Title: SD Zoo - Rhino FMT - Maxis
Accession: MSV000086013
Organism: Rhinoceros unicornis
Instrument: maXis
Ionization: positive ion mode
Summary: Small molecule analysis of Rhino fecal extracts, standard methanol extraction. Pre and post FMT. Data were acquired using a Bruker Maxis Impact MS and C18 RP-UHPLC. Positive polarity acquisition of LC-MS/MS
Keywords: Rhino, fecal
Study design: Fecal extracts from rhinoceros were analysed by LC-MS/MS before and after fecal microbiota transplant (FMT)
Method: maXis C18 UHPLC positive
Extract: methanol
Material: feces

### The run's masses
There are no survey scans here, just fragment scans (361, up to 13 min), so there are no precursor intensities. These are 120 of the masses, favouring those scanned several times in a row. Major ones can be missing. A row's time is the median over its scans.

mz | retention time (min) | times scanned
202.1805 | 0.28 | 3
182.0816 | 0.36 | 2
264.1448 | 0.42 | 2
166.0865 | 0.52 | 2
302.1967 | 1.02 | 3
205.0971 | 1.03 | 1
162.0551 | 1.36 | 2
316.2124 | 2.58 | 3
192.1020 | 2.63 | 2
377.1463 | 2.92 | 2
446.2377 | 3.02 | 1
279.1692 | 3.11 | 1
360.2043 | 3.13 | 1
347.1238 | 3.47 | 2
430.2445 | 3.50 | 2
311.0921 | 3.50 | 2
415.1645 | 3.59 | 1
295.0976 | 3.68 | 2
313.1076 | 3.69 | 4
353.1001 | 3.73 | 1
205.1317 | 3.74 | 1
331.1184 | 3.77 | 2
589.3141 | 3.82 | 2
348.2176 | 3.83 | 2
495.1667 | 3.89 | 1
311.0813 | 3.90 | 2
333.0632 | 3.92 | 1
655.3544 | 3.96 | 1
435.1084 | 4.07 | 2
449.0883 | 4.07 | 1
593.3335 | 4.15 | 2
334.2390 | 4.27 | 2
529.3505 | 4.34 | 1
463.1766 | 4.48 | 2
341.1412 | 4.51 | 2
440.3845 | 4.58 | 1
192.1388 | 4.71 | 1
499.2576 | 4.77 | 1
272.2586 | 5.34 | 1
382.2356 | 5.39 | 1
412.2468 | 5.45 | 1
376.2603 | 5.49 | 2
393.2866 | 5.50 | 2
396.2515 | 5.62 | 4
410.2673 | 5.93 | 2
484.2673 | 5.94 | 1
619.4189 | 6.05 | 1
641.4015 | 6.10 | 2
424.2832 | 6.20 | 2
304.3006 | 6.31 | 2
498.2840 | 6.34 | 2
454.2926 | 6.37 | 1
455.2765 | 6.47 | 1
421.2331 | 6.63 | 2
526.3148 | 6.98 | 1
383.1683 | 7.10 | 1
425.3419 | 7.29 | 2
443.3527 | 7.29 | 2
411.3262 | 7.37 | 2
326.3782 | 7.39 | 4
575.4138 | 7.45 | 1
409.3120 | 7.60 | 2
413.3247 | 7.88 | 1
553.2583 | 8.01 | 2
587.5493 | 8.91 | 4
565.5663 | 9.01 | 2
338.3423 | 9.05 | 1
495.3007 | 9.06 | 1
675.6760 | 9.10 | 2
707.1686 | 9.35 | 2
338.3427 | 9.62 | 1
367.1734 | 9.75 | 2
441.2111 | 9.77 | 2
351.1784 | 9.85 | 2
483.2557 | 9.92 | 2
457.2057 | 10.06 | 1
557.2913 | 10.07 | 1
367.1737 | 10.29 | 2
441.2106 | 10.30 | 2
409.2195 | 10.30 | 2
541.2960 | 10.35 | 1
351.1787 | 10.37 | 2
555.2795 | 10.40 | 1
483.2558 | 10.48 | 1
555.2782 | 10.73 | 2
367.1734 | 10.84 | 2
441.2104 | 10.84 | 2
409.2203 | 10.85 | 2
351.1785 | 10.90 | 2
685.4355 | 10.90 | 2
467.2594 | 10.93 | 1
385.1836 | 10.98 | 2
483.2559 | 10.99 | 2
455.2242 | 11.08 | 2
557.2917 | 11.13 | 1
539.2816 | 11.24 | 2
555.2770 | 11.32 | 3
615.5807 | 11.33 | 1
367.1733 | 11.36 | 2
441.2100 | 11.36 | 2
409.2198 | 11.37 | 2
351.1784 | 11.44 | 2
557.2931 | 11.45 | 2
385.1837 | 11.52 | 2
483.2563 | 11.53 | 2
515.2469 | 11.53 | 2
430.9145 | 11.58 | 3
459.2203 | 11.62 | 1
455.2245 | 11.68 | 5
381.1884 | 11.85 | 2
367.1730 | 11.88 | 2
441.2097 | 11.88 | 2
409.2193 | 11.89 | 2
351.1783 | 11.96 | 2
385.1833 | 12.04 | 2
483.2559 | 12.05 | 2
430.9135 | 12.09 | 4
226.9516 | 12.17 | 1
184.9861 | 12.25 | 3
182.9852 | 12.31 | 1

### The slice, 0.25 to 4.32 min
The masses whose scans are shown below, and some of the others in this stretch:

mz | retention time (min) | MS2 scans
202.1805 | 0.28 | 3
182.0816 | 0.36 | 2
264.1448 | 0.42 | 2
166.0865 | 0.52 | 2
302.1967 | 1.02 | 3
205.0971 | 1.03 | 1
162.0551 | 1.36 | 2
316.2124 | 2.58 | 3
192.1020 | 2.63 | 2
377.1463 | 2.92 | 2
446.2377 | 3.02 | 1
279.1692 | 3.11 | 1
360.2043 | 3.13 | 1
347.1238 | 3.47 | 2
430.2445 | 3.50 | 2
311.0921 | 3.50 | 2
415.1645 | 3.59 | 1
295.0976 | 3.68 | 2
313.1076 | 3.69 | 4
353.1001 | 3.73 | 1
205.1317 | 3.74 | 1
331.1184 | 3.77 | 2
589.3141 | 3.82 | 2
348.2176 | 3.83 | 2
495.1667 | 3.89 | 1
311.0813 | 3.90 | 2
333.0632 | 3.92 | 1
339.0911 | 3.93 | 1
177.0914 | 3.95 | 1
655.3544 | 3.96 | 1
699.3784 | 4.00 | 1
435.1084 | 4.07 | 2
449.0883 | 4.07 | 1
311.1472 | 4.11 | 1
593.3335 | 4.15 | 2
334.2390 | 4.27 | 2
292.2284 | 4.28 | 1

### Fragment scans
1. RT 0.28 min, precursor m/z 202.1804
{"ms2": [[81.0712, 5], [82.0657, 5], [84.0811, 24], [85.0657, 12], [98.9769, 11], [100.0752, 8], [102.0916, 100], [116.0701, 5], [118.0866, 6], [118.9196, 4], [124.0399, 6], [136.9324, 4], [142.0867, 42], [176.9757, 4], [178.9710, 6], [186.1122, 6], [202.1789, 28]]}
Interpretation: Ion formula C11H24NO2+; adduct and structure open.
Candidates for C11H23NO2 [M+H]+, with the chance of each:
- 4-Hydroxy-1-(2-hydroxyethyl)-2,2,6,6-tetramethylpiperidine, CC1(C)CC(O)CC(C)(C)N1CCO, p=33%
- 1-(1-hydroxyethyl)-2,2,6,6-tetramethylpiperidin-4-ol, CC(O)N1C(C)(C)CC(O)CC1(C)C, p=4%
- other, p=63%
Peak formulas, by exact mass:
- 202.1789: C11H24NO2+ (precursor)
- 118.0866: C5H12NO2+ loss of C6H12
- 116.0701: C5H10NO2+ loss of C6H14
- 102.0916: C5H12NO+ loss of C6H12O
- 100.0752: C5H10NO+ loss of C6H14O
- 85.0657: C5H9O+ loss of C6H15NO
- 84.0811: C5H10N+ loss of C6H14O2
- 82.0657: C5H8N+

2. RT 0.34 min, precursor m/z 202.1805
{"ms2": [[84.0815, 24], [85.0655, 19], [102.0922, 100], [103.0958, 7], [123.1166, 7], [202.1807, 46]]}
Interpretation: Level 2: 4-Hydroxy-1-(2-hydroxyethyl)-2,2,6,6-tetramethylpiperidine | C11H23NO2 | [M+H]+ | CC1(C)CC(O)CC(C)(C)N1CCO.
Peak formulas, by exact mass:
- 202.1807: C11H24NO2+ (precursor)
- 123.1166: C9H15+
- 102.0922: C5H12NO+ loss of C6H12O
- 85.0655: C5H9O+ loss of C6H15NO
- 84.0815: C5H10N+ tetrahydropyridinium (piperidine type)

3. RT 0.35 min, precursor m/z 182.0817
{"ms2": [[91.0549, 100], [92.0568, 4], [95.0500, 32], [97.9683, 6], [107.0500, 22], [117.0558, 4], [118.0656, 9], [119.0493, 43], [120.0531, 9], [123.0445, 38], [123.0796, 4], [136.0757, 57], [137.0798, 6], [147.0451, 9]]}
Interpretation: [M+H]+, C9H11NO3, NC(Cc1ccc(O)cc1)C(=O)O, Tyrosine [level 2] The spectrum does not separate it from 3-Hydroxyphenylalanine (NC(Cc1cccc(O)c1)C(=O)O). Compound class: Organic acids and derivatives / Carboxylic acids and derivatives.
Peak formulas, by exact mass:
- 147.0451: C9H7O2+ loss of H2O + NH3
- 136.0757: C8H10NO+ loss of CH2O2
- 119.0493: C8H7O+ loss of CH5NO2
- 118.0656: C8H8N+ loss of CH2O2 + H2O
- 117.0558: C5H9O3+ loss of C4H3N
- 107.0500: C7H7O+ loss of C2H5NO2
- 95.0500: C6H7O+ loss of C3H5NO2
- 91.0549: C7H7+ loss of C2H5NO3

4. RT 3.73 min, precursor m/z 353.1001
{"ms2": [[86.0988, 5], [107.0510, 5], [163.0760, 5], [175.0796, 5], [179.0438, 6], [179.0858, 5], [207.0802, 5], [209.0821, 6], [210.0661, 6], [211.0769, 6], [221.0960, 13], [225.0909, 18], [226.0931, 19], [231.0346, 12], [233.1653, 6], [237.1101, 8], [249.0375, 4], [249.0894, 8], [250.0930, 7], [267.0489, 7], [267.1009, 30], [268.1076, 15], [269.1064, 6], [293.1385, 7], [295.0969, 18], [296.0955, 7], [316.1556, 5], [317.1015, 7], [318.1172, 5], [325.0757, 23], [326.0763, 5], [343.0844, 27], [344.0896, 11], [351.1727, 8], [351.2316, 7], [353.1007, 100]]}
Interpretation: Tentative composition C18H18NaO6+. This scan alone may not settle the call.

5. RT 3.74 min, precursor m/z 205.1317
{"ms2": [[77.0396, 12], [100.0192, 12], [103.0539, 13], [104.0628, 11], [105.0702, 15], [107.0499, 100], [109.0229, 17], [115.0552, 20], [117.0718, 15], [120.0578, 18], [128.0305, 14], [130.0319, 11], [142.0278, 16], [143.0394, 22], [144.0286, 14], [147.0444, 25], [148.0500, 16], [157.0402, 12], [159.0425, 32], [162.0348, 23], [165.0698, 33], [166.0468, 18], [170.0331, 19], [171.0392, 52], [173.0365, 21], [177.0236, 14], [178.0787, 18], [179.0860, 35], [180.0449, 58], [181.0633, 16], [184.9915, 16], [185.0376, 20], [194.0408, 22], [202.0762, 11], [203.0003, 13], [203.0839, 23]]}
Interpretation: Tentative composition C10H18N2NaO+. Another ion of the same compound would help confirm this. Some main peaks are unassigned, so the spectrum may be mixed.

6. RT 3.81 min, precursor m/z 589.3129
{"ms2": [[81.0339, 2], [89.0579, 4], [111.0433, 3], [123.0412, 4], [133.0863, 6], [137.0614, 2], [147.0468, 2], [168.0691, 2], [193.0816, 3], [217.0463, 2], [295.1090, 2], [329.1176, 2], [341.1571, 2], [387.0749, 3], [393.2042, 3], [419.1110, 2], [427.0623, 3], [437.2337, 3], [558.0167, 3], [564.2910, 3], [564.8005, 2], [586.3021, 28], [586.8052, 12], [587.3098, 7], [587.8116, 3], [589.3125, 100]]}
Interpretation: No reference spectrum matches. Formula: undetermined. Small ions: 133.0863 C6H13O3+, 81.0339 C5H5O+. Commonly read as 133.0863 (polyethylene glycol unit), though other structures fit.

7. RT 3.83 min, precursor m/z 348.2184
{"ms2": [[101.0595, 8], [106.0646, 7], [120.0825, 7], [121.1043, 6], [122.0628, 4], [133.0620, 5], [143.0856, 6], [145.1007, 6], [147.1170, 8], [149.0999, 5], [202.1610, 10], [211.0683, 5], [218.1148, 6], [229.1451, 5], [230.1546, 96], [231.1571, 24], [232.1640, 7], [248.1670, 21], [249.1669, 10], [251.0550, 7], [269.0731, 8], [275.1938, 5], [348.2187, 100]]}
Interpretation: Ion formula C20H30NO4+; adduct and structure open. This scan alone may not settle the call.
Peak formulas, by exact mass:
- 348.2187: C20H30NO4+ (precursor)
- 230.1546: C15H20NO+ loss of C5H10O3
- 229.1451: C12H21O4+ loss of C8H9N
- 147.1170: C11H15+
- 145.1007: C11H13+
- 143.0856: C11H11+
- 106.0646: C7H8N+
- 101.0595: C5H9O2+

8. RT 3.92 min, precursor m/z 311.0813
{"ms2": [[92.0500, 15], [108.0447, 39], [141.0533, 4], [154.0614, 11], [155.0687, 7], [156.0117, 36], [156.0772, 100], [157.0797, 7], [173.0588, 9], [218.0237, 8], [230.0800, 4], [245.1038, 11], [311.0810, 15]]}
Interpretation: [M+H]+ of C12H14N4O4S, probably Sulfadimethoxine, COc1cc(NS(=O)(=O)c2ccc(N)cc2)nc(OC)n1. Likely class: Benzene and substituted derivatives.
Candidates for C12H14N4O4S [M+H]+, with the chance of each:
- Sulfadimethoxine, COc1cc(NS(=O)(=O)c2ccc(N)cc2)nc(OC)n1, p=79%
- sulphamoprine, COc1cc(OC)nc(NS(=O)(=O)c2ccc(N)cc2)n1, p=9%
- Sulfadoxine, COc1ncnc(NS(=O)(=O)c2ccc(N)cc2)c1OC, p=5%
- other, p=7%
Peak formulas, by exact mass:
- 311.0810: C12H15N4O4S+ (precursor)
- 245.1038: C12H13N4O2+ loss of H2O2S
- 218.0237: C6H8N3O4S+ loss of C6H7N
- 156.0772: C6H10N3O2+ loss of C6H5NO2S
- 156.0117: C6H6NO2S+ loss of C6H9N3O2
- 154.0614: C6H8N3O2+ loss of C6H7NO2S
- 108.0447: C6H6NO+
- 92.0500: C6H6N+

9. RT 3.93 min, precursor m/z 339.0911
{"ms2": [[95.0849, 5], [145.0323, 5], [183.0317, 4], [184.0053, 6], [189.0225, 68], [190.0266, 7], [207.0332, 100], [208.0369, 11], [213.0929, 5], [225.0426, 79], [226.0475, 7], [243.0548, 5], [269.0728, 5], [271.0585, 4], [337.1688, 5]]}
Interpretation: Reads as siloxane background ion.

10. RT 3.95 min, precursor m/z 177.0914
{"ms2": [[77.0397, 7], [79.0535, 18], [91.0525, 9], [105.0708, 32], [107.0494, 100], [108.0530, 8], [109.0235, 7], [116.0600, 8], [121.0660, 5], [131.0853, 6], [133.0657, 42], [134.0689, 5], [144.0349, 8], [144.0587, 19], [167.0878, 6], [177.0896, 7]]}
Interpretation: Ion formula C11H13O2+; adduct and structure open.
Peak formulas, by exact mass:
- 177.0896: C11H13O2+ (precursor)
- 133.0657: C9H9O+ loss of C2H4O
- 131.0853: C10H11+ loss of CH2O2
- 121.0660: C8H9O+ loss of C3H4O
- 107.0494: C7H7O+ loss of C4H6O
- 105.0708: C8H9+ loss of C3H4O2
- 79.0535: C6H7+ loss of C5H6O2
- 77.0397: C6H5+ loss of C5H8O2

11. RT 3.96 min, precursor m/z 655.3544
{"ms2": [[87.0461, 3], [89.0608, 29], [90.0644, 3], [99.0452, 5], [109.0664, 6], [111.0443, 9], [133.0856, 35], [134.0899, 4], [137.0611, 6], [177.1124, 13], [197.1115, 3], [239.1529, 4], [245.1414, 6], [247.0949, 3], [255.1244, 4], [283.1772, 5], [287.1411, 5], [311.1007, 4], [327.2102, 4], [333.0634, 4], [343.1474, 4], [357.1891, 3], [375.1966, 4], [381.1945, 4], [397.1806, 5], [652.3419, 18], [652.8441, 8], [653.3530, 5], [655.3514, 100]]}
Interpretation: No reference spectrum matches. Formula: undetermined. Small ions: 99.0452 C5H7O2+, 89.0608 C4H9O2+. Commonly read as 89.0608 (polyethylene glycol unit), though other structures fit.

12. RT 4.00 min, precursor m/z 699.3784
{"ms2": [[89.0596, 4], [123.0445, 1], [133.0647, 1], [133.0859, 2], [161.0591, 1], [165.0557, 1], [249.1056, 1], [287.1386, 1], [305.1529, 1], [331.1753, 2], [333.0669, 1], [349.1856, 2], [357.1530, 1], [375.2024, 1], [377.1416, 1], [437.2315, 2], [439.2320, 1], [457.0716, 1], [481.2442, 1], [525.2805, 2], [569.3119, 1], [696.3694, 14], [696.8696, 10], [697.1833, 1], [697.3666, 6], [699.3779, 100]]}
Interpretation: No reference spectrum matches. Formula: undetermined. Small ions: 89.0596 C4H9O2+. Commonly read as 89.0596 (polyethylene glycol unit), though other structures fit.

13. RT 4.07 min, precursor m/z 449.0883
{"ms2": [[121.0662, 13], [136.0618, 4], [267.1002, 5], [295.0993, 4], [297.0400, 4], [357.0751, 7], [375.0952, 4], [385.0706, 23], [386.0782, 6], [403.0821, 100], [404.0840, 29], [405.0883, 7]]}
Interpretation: Ion C24H17O9+, likely [M+H]+ of C24H16O9; structure open.
Candidates for C24H16O9 [M+H]+, with the chance of each:
- CC(C(=O)O)c1c(O)cc2c(c1C(=O)O)C1(OC(=O)c3ccccc31)c1ccc(O)cc1O2, p=4%
- 11-O-Demethyl-6-deoxypradinone I, Cc1cc2c(c(O)c1C(=O)O)-c1c(cc3c(c1O)C(=O)c1cc(O)cc(O)c1C3=O)CC2O, p=4%
- CC(C(=O)O)c1ccc2c(c1C(=O)O)C(=O)OC21c2ccc(O)cc2Oc2cc(O)ccc21, p=4%
- other, p=88%
Peak formulas, by exact mass:
- 403.0821: C23H15O7+ loss of CH2O2
- 385.0706: C23H13O6+ loss of CH2O2 + H2O
- 357.0751: C22H13O5+ loss of C2H4O4
- 297.0400: C16H9O6+ loss of C8H8O3

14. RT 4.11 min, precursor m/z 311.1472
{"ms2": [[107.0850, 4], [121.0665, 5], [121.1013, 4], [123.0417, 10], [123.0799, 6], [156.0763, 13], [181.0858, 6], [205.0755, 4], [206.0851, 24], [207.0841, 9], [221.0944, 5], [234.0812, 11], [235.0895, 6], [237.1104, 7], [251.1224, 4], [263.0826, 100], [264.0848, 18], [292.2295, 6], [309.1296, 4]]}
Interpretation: Tentative composition C14H24NaO6+. This spectrum alone may not be enough to confirm it. Some main peaks are unassigned, so the spectrum may be mixed.

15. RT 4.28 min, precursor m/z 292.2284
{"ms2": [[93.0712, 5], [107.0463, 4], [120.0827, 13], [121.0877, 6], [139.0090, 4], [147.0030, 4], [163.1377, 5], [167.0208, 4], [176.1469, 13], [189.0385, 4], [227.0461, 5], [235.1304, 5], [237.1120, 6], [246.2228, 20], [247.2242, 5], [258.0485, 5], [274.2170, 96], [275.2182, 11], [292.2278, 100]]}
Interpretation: Ion C18H30NO2+, likely [M+H]+ of C18H29NO2; structure open. This scan alone may not settle the call.
Peak formulas, by exact mass:
- 292.2278: C18H30NO2+ (precursor)
- 274.2170: C18H28NO+ loss of H2O
- 246.2228: C17H28N+ loss of CH2O2

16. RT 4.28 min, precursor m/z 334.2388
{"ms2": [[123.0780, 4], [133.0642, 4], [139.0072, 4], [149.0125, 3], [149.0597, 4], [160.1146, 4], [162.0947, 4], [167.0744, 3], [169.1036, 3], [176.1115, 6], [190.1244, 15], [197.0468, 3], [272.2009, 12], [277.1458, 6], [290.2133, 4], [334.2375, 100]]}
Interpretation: Tentative composition C20H32NO3+.

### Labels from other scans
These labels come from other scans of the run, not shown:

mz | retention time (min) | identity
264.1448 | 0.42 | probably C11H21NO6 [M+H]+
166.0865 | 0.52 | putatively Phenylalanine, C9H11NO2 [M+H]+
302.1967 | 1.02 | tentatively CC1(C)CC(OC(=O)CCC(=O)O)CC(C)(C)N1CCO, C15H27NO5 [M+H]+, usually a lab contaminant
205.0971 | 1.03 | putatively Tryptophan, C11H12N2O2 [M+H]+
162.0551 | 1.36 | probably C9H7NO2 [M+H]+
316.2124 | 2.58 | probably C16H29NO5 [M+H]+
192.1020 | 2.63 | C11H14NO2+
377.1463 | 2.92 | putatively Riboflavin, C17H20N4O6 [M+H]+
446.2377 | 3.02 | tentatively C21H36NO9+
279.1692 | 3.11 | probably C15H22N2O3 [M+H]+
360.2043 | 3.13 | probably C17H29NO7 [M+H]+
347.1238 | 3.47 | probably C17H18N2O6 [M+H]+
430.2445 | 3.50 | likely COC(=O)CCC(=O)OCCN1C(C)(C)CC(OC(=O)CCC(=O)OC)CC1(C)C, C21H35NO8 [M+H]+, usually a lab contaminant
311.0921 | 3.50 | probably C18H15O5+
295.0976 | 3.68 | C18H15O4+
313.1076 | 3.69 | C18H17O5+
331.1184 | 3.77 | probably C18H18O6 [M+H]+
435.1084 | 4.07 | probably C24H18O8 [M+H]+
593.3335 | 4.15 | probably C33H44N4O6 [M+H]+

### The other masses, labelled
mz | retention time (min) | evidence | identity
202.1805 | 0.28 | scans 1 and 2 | putatively 4-Hydroxy-1-(2-hydroxyethyl)-2,2,6,6-tetramethylpiperidine, C11H23NO2 [M+H]+, usually a lab contaminant
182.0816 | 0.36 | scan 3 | putatively Tyrosine or an isomer, C9H11NO3 [M+H]+
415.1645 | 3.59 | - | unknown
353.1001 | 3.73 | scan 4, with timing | probably [M+Na]+ of the molecule that gives 331.1184 (C18H18O6)
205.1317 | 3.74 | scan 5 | tentatively C10H18N2NaO+ (the spectrum may be mixed)
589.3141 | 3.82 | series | likely a PEG-type polymer or detergent, one of a series with steps of C2H4O
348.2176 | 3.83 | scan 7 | probably C20H30NO4+
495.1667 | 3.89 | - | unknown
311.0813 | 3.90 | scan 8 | likely Sulfadimethoxine, C12H14N4O4S [M+H]+, often an added standard
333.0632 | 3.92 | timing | probably [M+Na]+ of the molecule that gives 311.0813 (likely Sulfadimethoxine), often an added standard
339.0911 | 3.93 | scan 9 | probably a siloxane background ion
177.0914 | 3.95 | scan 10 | C11H13O2+
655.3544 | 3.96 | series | likely a PEG-type polymer or detergent, one of a series with steps of C2H4O
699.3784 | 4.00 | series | likely a PEG-type polymer or detergent, one of a series with steps of C2H4O
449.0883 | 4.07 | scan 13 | probably C24H16O9 [M+H]+
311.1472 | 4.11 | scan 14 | tentatively C14H24NaO6+ (the spectrum may be mixed)
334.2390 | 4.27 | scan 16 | tentatively C20H32NO3+
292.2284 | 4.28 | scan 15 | probably C18H29NO2 [M+H]+

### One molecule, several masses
- At 3.77 min, 2 masses probably come from one molecule, C18H18O6: 331.1184 [M+H]+ and 353.1001 [M+Na]+.
- At 3.90 min, 2 masses probably come from one molecule, likely Sulfadimethoxine (C12H14N4O4S), often an added standard: 311.0813 [M+H]+ and 333.0632 [M+Na]+.